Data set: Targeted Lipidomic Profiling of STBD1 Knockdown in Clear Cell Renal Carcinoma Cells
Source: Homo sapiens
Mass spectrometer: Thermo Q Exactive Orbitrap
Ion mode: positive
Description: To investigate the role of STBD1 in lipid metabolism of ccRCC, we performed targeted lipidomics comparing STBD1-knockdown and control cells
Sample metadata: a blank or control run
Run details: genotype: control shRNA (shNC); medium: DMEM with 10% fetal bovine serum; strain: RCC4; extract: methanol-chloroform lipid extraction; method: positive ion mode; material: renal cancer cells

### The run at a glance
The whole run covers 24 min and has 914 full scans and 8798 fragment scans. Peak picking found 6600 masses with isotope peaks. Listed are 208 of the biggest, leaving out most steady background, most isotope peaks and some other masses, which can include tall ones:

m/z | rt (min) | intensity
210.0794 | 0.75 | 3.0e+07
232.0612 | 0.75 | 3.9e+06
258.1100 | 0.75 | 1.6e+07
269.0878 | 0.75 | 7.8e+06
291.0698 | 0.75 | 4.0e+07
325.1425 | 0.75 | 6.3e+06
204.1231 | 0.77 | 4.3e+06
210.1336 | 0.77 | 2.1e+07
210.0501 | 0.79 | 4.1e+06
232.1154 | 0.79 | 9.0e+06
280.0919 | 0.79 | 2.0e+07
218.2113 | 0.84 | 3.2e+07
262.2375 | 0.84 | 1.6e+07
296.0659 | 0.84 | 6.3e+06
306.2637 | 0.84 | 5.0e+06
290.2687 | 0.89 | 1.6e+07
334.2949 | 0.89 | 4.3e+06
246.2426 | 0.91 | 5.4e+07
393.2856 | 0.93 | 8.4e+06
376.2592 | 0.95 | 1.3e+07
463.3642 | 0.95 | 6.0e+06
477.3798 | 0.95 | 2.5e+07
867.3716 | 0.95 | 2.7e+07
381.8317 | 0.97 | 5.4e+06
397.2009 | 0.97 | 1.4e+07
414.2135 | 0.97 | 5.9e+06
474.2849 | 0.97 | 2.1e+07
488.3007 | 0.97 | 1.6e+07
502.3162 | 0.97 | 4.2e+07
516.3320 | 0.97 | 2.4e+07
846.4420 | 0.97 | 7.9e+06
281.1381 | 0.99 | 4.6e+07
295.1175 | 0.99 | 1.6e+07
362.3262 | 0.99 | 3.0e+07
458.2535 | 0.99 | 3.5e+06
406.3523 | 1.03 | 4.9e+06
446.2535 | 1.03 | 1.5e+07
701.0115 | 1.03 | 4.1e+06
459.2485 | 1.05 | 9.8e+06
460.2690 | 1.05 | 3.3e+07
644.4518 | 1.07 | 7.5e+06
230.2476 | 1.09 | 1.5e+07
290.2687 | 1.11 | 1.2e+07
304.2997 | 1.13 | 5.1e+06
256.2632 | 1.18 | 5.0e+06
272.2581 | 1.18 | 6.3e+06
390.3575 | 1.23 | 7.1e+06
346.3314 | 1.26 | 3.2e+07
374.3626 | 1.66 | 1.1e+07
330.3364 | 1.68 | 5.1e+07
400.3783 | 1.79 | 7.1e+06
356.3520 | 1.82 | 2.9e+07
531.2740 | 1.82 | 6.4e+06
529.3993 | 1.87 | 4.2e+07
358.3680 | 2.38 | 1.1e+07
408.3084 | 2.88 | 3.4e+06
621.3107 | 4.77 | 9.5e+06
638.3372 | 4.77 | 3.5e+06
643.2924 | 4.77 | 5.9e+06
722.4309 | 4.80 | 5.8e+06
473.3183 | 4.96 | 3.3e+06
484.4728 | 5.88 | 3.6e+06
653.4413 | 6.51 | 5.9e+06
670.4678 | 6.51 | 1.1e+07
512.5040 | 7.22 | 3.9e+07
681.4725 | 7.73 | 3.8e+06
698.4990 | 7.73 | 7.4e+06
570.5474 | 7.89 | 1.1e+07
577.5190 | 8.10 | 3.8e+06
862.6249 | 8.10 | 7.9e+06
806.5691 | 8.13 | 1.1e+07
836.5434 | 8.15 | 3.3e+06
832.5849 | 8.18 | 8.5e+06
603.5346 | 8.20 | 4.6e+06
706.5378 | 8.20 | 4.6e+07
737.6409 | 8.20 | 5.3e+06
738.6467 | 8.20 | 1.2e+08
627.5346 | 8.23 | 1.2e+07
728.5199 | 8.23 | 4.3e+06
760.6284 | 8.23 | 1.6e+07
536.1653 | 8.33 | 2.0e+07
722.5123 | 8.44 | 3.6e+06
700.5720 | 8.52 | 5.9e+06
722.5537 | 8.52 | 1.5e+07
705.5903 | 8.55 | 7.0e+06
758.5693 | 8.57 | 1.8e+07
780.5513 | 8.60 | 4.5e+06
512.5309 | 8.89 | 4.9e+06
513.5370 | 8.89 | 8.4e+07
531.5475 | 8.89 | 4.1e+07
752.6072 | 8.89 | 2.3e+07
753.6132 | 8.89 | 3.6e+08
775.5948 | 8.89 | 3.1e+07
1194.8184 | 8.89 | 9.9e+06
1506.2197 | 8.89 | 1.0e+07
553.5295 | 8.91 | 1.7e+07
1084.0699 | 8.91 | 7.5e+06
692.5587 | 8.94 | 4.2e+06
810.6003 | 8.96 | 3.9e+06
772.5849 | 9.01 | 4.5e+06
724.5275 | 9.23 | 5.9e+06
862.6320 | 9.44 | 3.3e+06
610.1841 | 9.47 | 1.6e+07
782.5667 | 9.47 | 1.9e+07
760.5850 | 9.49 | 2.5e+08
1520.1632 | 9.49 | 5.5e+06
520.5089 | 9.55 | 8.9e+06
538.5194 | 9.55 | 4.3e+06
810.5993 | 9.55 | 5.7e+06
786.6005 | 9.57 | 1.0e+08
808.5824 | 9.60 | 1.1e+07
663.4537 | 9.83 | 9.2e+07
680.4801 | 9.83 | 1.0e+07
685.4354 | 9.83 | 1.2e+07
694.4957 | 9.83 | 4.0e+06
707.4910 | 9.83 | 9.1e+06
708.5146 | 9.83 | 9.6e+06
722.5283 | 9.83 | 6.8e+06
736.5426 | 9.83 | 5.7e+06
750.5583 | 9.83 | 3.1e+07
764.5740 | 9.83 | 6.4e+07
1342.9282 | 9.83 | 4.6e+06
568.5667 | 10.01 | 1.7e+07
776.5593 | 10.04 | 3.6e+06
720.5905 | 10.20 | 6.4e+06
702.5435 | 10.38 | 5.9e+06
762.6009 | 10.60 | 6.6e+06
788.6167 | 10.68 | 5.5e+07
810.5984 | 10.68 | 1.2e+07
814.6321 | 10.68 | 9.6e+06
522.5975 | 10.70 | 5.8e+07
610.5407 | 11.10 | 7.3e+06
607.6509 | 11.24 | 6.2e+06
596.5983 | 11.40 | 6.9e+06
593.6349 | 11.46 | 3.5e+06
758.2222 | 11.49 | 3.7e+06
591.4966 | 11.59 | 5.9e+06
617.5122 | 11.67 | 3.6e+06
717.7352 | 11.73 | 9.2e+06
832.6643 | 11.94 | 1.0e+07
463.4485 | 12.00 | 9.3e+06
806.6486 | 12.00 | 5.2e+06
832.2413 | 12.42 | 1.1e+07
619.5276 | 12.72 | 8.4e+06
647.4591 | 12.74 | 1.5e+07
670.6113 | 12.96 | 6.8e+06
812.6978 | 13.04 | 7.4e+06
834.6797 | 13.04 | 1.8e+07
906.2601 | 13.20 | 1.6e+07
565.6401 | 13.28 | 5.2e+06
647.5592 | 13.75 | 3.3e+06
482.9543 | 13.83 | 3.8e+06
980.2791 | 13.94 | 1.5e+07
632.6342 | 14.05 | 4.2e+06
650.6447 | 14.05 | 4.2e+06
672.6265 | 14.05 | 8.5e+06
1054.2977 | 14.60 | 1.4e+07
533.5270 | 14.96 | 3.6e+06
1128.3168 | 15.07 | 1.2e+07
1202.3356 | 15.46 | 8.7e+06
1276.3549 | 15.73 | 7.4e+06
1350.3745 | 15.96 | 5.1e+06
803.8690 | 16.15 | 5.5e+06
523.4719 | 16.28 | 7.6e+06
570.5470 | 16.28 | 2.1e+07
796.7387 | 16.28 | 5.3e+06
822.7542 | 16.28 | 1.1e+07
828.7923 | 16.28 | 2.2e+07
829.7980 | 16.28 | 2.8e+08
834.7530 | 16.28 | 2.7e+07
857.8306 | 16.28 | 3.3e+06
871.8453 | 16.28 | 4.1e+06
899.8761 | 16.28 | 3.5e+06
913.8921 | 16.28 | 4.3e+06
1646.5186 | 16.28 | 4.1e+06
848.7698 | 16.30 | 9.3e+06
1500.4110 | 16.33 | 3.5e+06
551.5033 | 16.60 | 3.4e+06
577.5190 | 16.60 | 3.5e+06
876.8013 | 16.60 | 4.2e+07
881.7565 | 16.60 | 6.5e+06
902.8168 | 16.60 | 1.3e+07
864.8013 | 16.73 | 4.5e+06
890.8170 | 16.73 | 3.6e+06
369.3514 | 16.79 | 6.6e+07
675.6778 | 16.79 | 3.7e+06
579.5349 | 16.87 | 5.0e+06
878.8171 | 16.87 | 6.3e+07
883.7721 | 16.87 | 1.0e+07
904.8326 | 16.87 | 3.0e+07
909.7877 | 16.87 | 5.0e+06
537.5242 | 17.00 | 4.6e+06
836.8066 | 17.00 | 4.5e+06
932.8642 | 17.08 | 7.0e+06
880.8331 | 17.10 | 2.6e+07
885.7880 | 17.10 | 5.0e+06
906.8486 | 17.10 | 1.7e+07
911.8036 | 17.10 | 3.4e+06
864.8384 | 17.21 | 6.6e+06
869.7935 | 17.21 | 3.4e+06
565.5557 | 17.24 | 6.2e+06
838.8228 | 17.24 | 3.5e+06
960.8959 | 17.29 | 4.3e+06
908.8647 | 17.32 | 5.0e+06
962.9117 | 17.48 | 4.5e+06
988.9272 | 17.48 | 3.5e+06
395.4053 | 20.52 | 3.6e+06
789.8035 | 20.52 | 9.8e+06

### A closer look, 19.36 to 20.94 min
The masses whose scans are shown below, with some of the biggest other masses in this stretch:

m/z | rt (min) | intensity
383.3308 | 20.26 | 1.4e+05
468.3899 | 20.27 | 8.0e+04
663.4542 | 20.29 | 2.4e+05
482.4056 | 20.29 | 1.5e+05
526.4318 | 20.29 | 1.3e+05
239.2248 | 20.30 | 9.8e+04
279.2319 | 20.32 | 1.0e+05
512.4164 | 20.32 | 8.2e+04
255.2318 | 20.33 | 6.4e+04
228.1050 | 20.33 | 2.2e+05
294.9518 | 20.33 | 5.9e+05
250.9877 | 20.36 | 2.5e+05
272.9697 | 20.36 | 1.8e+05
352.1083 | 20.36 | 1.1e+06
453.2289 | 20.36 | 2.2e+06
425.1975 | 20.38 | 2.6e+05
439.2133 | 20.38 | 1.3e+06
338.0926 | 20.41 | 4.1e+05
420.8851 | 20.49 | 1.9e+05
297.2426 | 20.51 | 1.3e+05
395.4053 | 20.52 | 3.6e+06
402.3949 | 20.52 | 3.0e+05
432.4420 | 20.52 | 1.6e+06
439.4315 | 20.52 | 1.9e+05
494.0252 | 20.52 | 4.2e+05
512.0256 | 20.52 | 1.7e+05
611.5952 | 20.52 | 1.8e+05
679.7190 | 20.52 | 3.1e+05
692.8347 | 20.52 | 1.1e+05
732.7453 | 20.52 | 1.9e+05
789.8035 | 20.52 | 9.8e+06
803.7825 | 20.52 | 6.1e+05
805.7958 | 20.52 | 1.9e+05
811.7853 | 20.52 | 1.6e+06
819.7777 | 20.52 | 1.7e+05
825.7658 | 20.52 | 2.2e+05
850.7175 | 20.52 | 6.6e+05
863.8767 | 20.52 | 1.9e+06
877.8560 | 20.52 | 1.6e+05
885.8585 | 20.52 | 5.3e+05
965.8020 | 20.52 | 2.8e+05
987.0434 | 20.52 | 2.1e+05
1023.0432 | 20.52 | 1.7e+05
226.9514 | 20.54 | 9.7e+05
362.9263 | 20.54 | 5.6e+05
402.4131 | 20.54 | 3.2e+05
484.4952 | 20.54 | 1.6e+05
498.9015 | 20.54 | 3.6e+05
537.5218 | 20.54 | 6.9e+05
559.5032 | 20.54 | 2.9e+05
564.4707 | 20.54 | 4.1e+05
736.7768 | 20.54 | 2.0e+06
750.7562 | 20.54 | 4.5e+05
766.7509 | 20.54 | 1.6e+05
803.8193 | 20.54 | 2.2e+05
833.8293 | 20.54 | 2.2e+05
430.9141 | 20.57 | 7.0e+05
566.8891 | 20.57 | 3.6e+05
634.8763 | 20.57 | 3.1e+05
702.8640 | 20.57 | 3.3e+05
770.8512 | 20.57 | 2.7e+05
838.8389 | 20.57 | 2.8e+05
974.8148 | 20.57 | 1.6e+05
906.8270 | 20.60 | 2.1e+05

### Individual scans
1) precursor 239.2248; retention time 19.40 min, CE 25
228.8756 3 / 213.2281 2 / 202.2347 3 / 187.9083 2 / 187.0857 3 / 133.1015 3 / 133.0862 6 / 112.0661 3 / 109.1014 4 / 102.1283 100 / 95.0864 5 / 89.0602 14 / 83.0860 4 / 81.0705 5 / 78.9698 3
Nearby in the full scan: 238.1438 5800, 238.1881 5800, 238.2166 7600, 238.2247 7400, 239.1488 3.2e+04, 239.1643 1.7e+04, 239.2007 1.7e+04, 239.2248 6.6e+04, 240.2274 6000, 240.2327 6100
By mass alone: 102.1283 C6H16N+. No confident formula. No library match. The spectrum may be mixed.

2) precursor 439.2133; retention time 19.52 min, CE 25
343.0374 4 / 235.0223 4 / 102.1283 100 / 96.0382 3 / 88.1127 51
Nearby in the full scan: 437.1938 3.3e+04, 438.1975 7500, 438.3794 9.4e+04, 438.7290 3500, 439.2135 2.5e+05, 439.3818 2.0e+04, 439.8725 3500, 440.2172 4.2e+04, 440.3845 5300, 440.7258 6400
By mass alone: 102.1283 C6H16N+, 88.1127 C5H14N+. No confident formula. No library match.

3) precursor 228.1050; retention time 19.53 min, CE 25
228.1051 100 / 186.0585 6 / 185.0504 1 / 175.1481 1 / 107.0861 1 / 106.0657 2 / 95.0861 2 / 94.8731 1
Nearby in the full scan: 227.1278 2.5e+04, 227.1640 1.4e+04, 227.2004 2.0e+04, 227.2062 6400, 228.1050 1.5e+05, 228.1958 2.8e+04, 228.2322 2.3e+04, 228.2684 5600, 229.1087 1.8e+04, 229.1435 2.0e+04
Mass differences fit C3H6 to 186.0585. By mass alone: 107.0861 C8H11+, 106.0657 C7H8N+, 95.0861 C7H11+. No confident formula. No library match.

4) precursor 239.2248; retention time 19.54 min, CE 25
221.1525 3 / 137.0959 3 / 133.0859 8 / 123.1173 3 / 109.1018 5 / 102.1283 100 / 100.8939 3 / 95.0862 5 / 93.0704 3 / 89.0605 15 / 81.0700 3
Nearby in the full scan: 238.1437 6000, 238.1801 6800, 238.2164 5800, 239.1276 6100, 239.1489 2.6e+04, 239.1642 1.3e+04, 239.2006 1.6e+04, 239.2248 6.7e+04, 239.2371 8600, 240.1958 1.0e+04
By mass alone: 102.1283 C6H16N+. No confident formula. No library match. The spectrum may be mixed.

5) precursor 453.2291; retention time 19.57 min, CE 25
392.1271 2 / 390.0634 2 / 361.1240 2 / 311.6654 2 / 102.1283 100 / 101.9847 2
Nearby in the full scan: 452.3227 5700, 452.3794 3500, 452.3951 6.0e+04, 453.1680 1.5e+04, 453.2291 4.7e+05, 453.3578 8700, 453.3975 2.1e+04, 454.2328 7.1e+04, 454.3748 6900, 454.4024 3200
By mass alone: 102.1283 C6H16N+. Tentative formulas, best first: C28H29N4O2+ 0.11. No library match.

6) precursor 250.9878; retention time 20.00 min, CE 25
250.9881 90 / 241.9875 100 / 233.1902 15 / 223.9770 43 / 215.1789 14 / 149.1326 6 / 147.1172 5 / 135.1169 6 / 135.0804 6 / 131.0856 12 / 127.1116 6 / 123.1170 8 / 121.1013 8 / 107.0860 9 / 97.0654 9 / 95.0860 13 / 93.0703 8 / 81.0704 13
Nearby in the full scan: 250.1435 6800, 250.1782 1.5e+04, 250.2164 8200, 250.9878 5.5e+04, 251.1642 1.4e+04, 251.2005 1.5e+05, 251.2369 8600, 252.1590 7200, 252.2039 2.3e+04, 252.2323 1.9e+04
Mass differences fit HCN to 223.9770. No confident formula. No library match. The spectrum may be mixed.

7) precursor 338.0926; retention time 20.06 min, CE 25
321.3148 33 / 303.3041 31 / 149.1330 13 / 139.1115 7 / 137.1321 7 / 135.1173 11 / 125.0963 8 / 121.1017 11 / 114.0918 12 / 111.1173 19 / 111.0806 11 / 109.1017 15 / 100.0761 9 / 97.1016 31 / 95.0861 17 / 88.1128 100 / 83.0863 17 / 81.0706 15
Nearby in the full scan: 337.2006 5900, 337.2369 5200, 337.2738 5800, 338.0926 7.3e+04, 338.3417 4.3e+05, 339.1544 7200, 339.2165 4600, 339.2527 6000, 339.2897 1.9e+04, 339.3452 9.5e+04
By mass alone: 135.1173 C10H15+, 125.0963 C8H13O+, 121.1017 C9H13+, 114.0918 C6H12NO+, 111.1173 C8H15+, 111.0806 C7H11O+, 109.1017 C8H13+, 100.0761 C5H10NO+, 97.1016 C7H13+, 95.0861 C7H11+, 88.1128 C5H14N+, 83.0863 C6H11+, 81.0706 C6H9+. No confident formula. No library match. The spectrum may be mixed.

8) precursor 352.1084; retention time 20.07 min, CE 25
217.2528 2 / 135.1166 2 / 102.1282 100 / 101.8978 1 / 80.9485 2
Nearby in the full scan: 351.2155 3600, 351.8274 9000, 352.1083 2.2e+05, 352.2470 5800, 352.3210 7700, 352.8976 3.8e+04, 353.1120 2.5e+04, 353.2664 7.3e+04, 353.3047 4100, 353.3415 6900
By mass alone: 102.1282 C6H16N+. Tentative formulas, best first: C9H22NO13+ 0.60. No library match.

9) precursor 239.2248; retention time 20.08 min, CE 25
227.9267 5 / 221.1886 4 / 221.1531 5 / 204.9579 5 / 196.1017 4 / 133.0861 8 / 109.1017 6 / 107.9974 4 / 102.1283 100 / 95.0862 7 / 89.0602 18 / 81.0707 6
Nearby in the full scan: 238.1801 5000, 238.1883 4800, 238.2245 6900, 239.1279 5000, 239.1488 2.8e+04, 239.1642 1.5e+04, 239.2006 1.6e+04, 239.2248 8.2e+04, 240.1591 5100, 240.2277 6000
By mass alone: 102.1283 C6H16N+. No confident formula. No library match.

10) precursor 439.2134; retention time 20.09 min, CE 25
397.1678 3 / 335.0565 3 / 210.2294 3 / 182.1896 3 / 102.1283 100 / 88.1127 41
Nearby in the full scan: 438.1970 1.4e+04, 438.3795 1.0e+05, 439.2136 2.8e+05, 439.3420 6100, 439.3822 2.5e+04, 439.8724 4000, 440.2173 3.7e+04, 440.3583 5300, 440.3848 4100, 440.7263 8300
By mass alone: 102.1283 C6H16N+, 88.1127 C5H14N+. Tentative formulas, best first: C27H27N4O2+ 0.17. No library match.

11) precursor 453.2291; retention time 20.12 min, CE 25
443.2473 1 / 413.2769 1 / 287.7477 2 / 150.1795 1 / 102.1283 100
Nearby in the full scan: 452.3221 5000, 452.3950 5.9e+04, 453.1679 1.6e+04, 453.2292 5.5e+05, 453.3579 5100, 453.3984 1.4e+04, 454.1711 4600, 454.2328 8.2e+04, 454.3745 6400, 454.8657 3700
By mass alone: 102.1283 C6H16N+. No confident formula. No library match.

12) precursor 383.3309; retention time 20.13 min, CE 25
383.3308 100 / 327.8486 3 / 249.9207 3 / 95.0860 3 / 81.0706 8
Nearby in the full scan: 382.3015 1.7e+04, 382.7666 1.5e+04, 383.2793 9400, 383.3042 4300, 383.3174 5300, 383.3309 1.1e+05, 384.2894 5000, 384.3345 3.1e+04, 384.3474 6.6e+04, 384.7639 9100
Ion formula C27H43O+; adduct and structure open. Class: Steroids and steroid derivatives.
Structure candidates, most likely first:
3,5-cholestadien-7-one, CC(C)CCCC(C)C1CCC2C3C(=O)C=C4C=CCCC4(C)C3CCC12C as [M+H]+: 0.35
CC(C)CCCC(C)C1CCC2C3C(C=O)=C4C=CCCC4(C)C3CCC12C as [M+H]+: 0.15
CC(C)CCCC(C)C1CCC2C3CC=C4C(=O)C=CCC4(C)C3CCC12C as [M+H]+: 0.07
CC(C)CCCC(C)C1CCC2C3C(O)C4OC45CC(O)CCC5(C)C3CCC12C as [M+H-2H2O]+: 0.04
none of these: 0.39
Annotated peaks:
81.0706 = C6H9+
95.0860 = C7H11+
383.3308 = precursor

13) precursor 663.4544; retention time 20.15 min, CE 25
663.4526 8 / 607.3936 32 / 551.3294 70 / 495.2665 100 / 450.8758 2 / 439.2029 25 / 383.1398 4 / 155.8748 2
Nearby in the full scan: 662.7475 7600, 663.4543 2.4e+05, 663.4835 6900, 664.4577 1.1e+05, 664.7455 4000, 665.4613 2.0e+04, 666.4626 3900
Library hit: Tris(2,4-di-tert-butylphenyl)phosphate; C42H63O4P; [M+H]+; CC(C)(C)c1ccc(OP(=O)(Oc2ccc(C(C)(C)C)cc2C(C)(C)C)Oc2ccc(C(C)(C)C)cc2C(C)(C)C)c(C(C)(C)C)c1. Compound class: Organic acids and derivatives > Organic phosphoric acids and derivatives.
Annotated peaks:
495.2665 = C30H40O4P+
551.3294 = C34H48O4P+
607.3936 = C38H56O4P+ (C4H8 lost)
663.4526 = precursor

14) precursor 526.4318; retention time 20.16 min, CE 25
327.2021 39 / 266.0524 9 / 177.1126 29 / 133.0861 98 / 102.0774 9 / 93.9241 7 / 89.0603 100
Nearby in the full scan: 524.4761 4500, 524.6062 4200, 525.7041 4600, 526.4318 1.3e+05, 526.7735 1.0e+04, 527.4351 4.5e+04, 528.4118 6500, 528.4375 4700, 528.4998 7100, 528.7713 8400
Ion C27H60NO8+, likely [M+NH4]+ of C27H56O8; structure open. Class: Organooxygen compounds.
Structure candidates for C27H56O8 [M+NH4]+, most likely first:
CCCCCCCCCCCCCOCCOCCOCCOCCOCCOCCOCCO: 0.19
CCCCCCCCCCCC(C)OCCOCCOCCOCCOCCOCCOCCO (in silico): 0.10
none of these: 0.71
Annotated peaks:
327.2021 = C14H31O8+

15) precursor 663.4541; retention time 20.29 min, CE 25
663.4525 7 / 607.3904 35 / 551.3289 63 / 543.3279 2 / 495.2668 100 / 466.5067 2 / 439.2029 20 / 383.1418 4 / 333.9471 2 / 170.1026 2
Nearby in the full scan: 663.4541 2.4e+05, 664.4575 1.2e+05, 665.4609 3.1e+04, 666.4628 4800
Tris(2,4-di-tert-butylphenyl)phosphate, C42H63O4P, [M+H]+, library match (level 2). SMILES CC(C)(C)c1ccc(OP(=O)(Oc2ccc(C(C)(C)C)cc2C(C)(C)C)Oc2ccc(C(C)(C)C)cc2C(C)(C)C)c(C(C)(C)C)c1. Class: Organic acids and derivatives > Organic phosphoric acids and derivatives.
Annotated peaks:
383.1418 = C22H24O4P+
495.2668 = C30H40O4P+
663.4525 = precursor

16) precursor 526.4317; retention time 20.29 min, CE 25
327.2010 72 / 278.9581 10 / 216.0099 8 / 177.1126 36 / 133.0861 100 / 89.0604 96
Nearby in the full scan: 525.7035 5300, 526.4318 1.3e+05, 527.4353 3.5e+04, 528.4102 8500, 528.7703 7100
Ion C27H60NO8+, likely [M+NH4]+ of C27H56O8; structure open. Class: Organooxygen compounds.
Structure candidates for C27H56O8 [M+NH4]+, most likely first:
CCCCCCCCCCCCCOCCOCCOCCOCCOCCOCCOCCO: 0.19
CCCCCCCCCCCC(C)OCCOCCOCCOCCOCCOCCOCCO (in silico): 0.10
none of these: 0.71

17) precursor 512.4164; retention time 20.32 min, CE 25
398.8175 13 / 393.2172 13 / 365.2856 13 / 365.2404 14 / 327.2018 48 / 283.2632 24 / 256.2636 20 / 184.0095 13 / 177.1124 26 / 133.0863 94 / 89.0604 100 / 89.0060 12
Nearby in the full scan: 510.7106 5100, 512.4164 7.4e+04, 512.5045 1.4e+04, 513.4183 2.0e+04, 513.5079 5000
Ion C26H58NO8+, likely [M+NH4]+ of C26H54O8; structure open. Class: Organooxygen compounds.
Annotated peaks:
89.0604 = C4H9O2+
133.0863 = C6H13O3+
177.1124 = C8H17O4+
327.2018 = C14H31O8+

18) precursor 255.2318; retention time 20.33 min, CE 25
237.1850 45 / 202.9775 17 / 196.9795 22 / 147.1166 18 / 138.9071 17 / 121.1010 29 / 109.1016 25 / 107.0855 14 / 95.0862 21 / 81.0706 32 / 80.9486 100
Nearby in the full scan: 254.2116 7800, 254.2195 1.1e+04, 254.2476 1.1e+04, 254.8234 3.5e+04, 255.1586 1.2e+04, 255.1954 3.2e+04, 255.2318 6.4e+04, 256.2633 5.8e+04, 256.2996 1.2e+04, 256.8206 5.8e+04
Ion formula C16H31O2+; adduct and structure open. Much of the strong signal is not assigned to this ion. The spectrum may be mixed.

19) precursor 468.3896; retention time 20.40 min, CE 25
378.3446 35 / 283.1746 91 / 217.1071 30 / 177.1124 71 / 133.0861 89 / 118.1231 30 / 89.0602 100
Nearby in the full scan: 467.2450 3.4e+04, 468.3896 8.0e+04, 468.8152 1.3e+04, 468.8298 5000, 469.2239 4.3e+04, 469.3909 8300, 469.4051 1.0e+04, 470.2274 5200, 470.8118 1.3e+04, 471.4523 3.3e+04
Ion formula C24H54NO7+; adduct and structure open. Class: Organooxygen compounds.

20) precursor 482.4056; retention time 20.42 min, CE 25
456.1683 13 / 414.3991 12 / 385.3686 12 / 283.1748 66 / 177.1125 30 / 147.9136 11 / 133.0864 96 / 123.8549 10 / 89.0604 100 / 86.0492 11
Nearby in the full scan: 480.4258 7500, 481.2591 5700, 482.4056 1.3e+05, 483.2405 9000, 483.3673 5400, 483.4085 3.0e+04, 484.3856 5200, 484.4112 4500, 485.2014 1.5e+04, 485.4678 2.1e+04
Ion C25H56NO7+, likely [M+NH4]+ of C25H52O7; structure open. Class: Organooxygen compounds.
Structure candidates for C25H52O7 [M+NH4]+, most likely first:
CCCCCCCCCCCCCOCCOCCOCCOCCOCCOCCO: 0.28
CCCCCCCCCCCC(C)OCCOCCOCCOCCOCCOCCO (in silico): 0.06
none of these: 0.66
Annotated peaks:
385.3686 = C24H49O3+

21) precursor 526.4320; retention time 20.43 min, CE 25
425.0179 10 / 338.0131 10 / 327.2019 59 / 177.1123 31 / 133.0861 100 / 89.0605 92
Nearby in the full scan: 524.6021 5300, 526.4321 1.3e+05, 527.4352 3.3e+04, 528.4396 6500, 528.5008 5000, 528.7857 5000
Ion C27H60NO8+, likely [M+NH4]+ of C27H56O8; structure open.
Structure candidates for C27H56O8 [M+NH4]+, most likely first:
CCCCCCCCCCCCCOCCOCCOCCOCCOCCOCCOCCO: 0.19
CCCCCCCCCCCC(C)OCCOCCOCCOCCOCCOCCOCCO (in silico): 0.10
none of these: 0.71
Annotated peaks:
327.2019 = C14H31O8+

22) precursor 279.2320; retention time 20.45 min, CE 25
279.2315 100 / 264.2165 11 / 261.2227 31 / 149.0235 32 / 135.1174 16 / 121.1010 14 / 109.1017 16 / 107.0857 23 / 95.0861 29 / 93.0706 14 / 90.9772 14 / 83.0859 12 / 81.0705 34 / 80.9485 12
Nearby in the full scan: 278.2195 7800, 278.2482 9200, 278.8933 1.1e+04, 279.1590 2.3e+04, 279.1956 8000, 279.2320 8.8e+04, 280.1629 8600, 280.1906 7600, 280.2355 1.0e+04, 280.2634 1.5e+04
Ion formula C18H31O2+; adduct and structure open.
Annotated peaks:
81.0705 = C6H9+
83.0859 = C6H11+
93.0706 = C7H9+
95.0861 = C7H11+
107.0857 = C8H11+
109.1017 = C8H13+
121.1010 = C9H13+
135.1174 = C10H15+
261.2227 = C18H29O+ (H2O lost)
279.2315 = precursor

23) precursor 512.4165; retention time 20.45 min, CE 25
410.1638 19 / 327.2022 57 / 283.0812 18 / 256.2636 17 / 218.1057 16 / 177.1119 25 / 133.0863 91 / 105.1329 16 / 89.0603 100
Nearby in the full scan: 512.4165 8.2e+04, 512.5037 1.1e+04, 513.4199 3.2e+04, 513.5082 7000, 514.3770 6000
Ion C26H58NO8+, likely [M+NH4]+ of C26H54O8; structure open. Class: Organooxygen compounds.
Annotated peaks:
89.0603 = C4H9O2+
133.0863 = C6H13O3+
327.2022 = C14H31O8+

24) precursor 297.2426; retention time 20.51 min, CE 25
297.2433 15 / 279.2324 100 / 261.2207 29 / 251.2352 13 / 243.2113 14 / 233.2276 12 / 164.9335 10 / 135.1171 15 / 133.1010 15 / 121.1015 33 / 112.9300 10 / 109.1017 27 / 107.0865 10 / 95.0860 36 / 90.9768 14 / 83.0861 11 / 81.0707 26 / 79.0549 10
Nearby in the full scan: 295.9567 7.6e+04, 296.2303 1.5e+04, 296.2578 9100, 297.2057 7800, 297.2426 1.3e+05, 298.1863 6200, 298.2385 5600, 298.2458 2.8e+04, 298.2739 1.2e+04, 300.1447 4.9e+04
Ion formula C18H33O3+; adduct and structure open.
Annotated peaks:
79.0549 = C6H7+
81.0707 = C6H9+
83.0861 = C6H11+
95.0860 = C7H11+
107.0865 = C8H11+
109.1017 = C8H13+
121.1015 = C9H13+
133.1010 = C10H13+
135.1171 = C10H15+
233.2276 = C17H29+ (CH2O2 + H2O lost)
243.2113 = C18H27+ (3 H2O lost)
279.2324 = C18H31O2+ (H2O lost)
297.2433 = precursor

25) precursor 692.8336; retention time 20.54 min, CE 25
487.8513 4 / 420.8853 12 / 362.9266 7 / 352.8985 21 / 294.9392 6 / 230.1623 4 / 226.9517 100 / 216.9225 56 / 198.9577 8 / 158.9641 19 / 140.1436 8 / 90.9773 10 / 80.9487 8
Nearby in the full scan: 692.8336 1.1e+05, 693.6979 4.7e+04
Reads as inorganic or metal-containing ion.

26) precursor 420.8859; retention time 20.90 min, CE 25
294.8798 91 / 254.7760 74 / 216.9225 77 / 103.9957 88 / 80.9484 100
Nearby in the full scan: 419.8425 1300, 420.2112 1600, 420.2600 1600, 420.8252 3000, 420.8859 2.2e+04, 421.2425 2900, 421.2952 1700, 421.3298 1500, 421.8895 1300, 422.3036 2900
Reads as inorganic or metal-containing ion.

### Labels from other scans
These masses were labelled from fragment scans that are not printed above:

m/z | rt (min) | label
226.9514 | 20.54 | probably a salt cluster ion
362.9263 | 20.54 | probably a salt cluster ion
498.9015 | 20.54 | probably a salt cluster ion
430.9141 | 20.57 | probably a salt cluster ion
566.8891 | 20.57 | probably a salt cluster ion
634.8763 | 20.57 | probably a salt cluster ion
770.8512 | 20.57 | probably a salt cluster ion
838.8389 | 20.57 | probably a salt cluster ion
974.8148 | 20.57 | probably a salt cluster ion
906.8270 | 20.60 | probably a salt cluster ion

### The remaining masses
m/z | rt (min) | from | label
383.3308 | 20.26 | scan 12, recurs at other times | C27H43O+ (perhaps background, or a peak's tail)
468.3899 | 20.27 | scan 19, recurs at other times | C24H54NO7+ (perhaps background, or a peak's tail)
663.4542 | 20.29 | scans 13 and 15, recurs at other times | putatively Tris(2,4-di-tert-butylphenyl)phosphate, C42H63O4P [M+H]+, usually a lab contaminant (perhaps background, or a peak's tail)
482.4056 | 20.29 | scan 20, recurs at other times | probably C25H52O7 [M+NH4]+ (perhaps background, or a peak's tail)
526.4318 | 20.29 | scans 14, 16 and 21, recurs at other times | probably C27H56O8 [M+NH4]+ (perhaps background, or a peak's tail)
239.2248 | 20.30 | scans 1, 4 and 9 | unknown
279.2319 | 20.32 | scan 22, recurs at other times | C18H31O2+ (perhaps background, or a peak's tail)
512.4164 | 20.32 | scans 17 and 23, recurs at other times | probably C26H54O8 [M+NH4]+ (perhaps background, or a peak's tail)
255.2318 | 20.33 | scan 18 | probably C16H31O2+ (the spectrum may be mixed)
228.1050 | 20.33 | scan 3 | unknown
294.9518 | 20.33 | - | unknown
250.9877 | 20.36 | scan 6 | unknown
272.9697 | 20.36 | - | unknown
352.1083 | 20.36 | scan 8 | unknown
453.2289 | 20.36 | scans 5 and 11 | unknown
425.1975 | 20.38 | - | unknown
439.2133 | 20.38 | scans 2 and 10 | unknown
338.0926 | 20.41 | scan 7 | unknown
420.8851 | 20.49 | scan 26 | probably an inorganic or metal-containing ion
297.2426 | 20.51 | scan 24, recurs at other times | C18H33O3+ (perhaps background, or a peak's tail)
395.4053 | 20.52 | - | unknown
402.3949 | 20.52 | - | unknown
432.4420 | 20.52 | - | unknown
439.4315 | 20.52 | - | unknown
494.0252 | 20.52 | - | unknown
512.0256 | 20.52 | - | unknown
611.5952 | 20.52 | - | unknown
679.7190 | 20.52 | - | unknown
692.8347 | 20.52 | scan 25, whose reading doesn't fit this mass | unknown
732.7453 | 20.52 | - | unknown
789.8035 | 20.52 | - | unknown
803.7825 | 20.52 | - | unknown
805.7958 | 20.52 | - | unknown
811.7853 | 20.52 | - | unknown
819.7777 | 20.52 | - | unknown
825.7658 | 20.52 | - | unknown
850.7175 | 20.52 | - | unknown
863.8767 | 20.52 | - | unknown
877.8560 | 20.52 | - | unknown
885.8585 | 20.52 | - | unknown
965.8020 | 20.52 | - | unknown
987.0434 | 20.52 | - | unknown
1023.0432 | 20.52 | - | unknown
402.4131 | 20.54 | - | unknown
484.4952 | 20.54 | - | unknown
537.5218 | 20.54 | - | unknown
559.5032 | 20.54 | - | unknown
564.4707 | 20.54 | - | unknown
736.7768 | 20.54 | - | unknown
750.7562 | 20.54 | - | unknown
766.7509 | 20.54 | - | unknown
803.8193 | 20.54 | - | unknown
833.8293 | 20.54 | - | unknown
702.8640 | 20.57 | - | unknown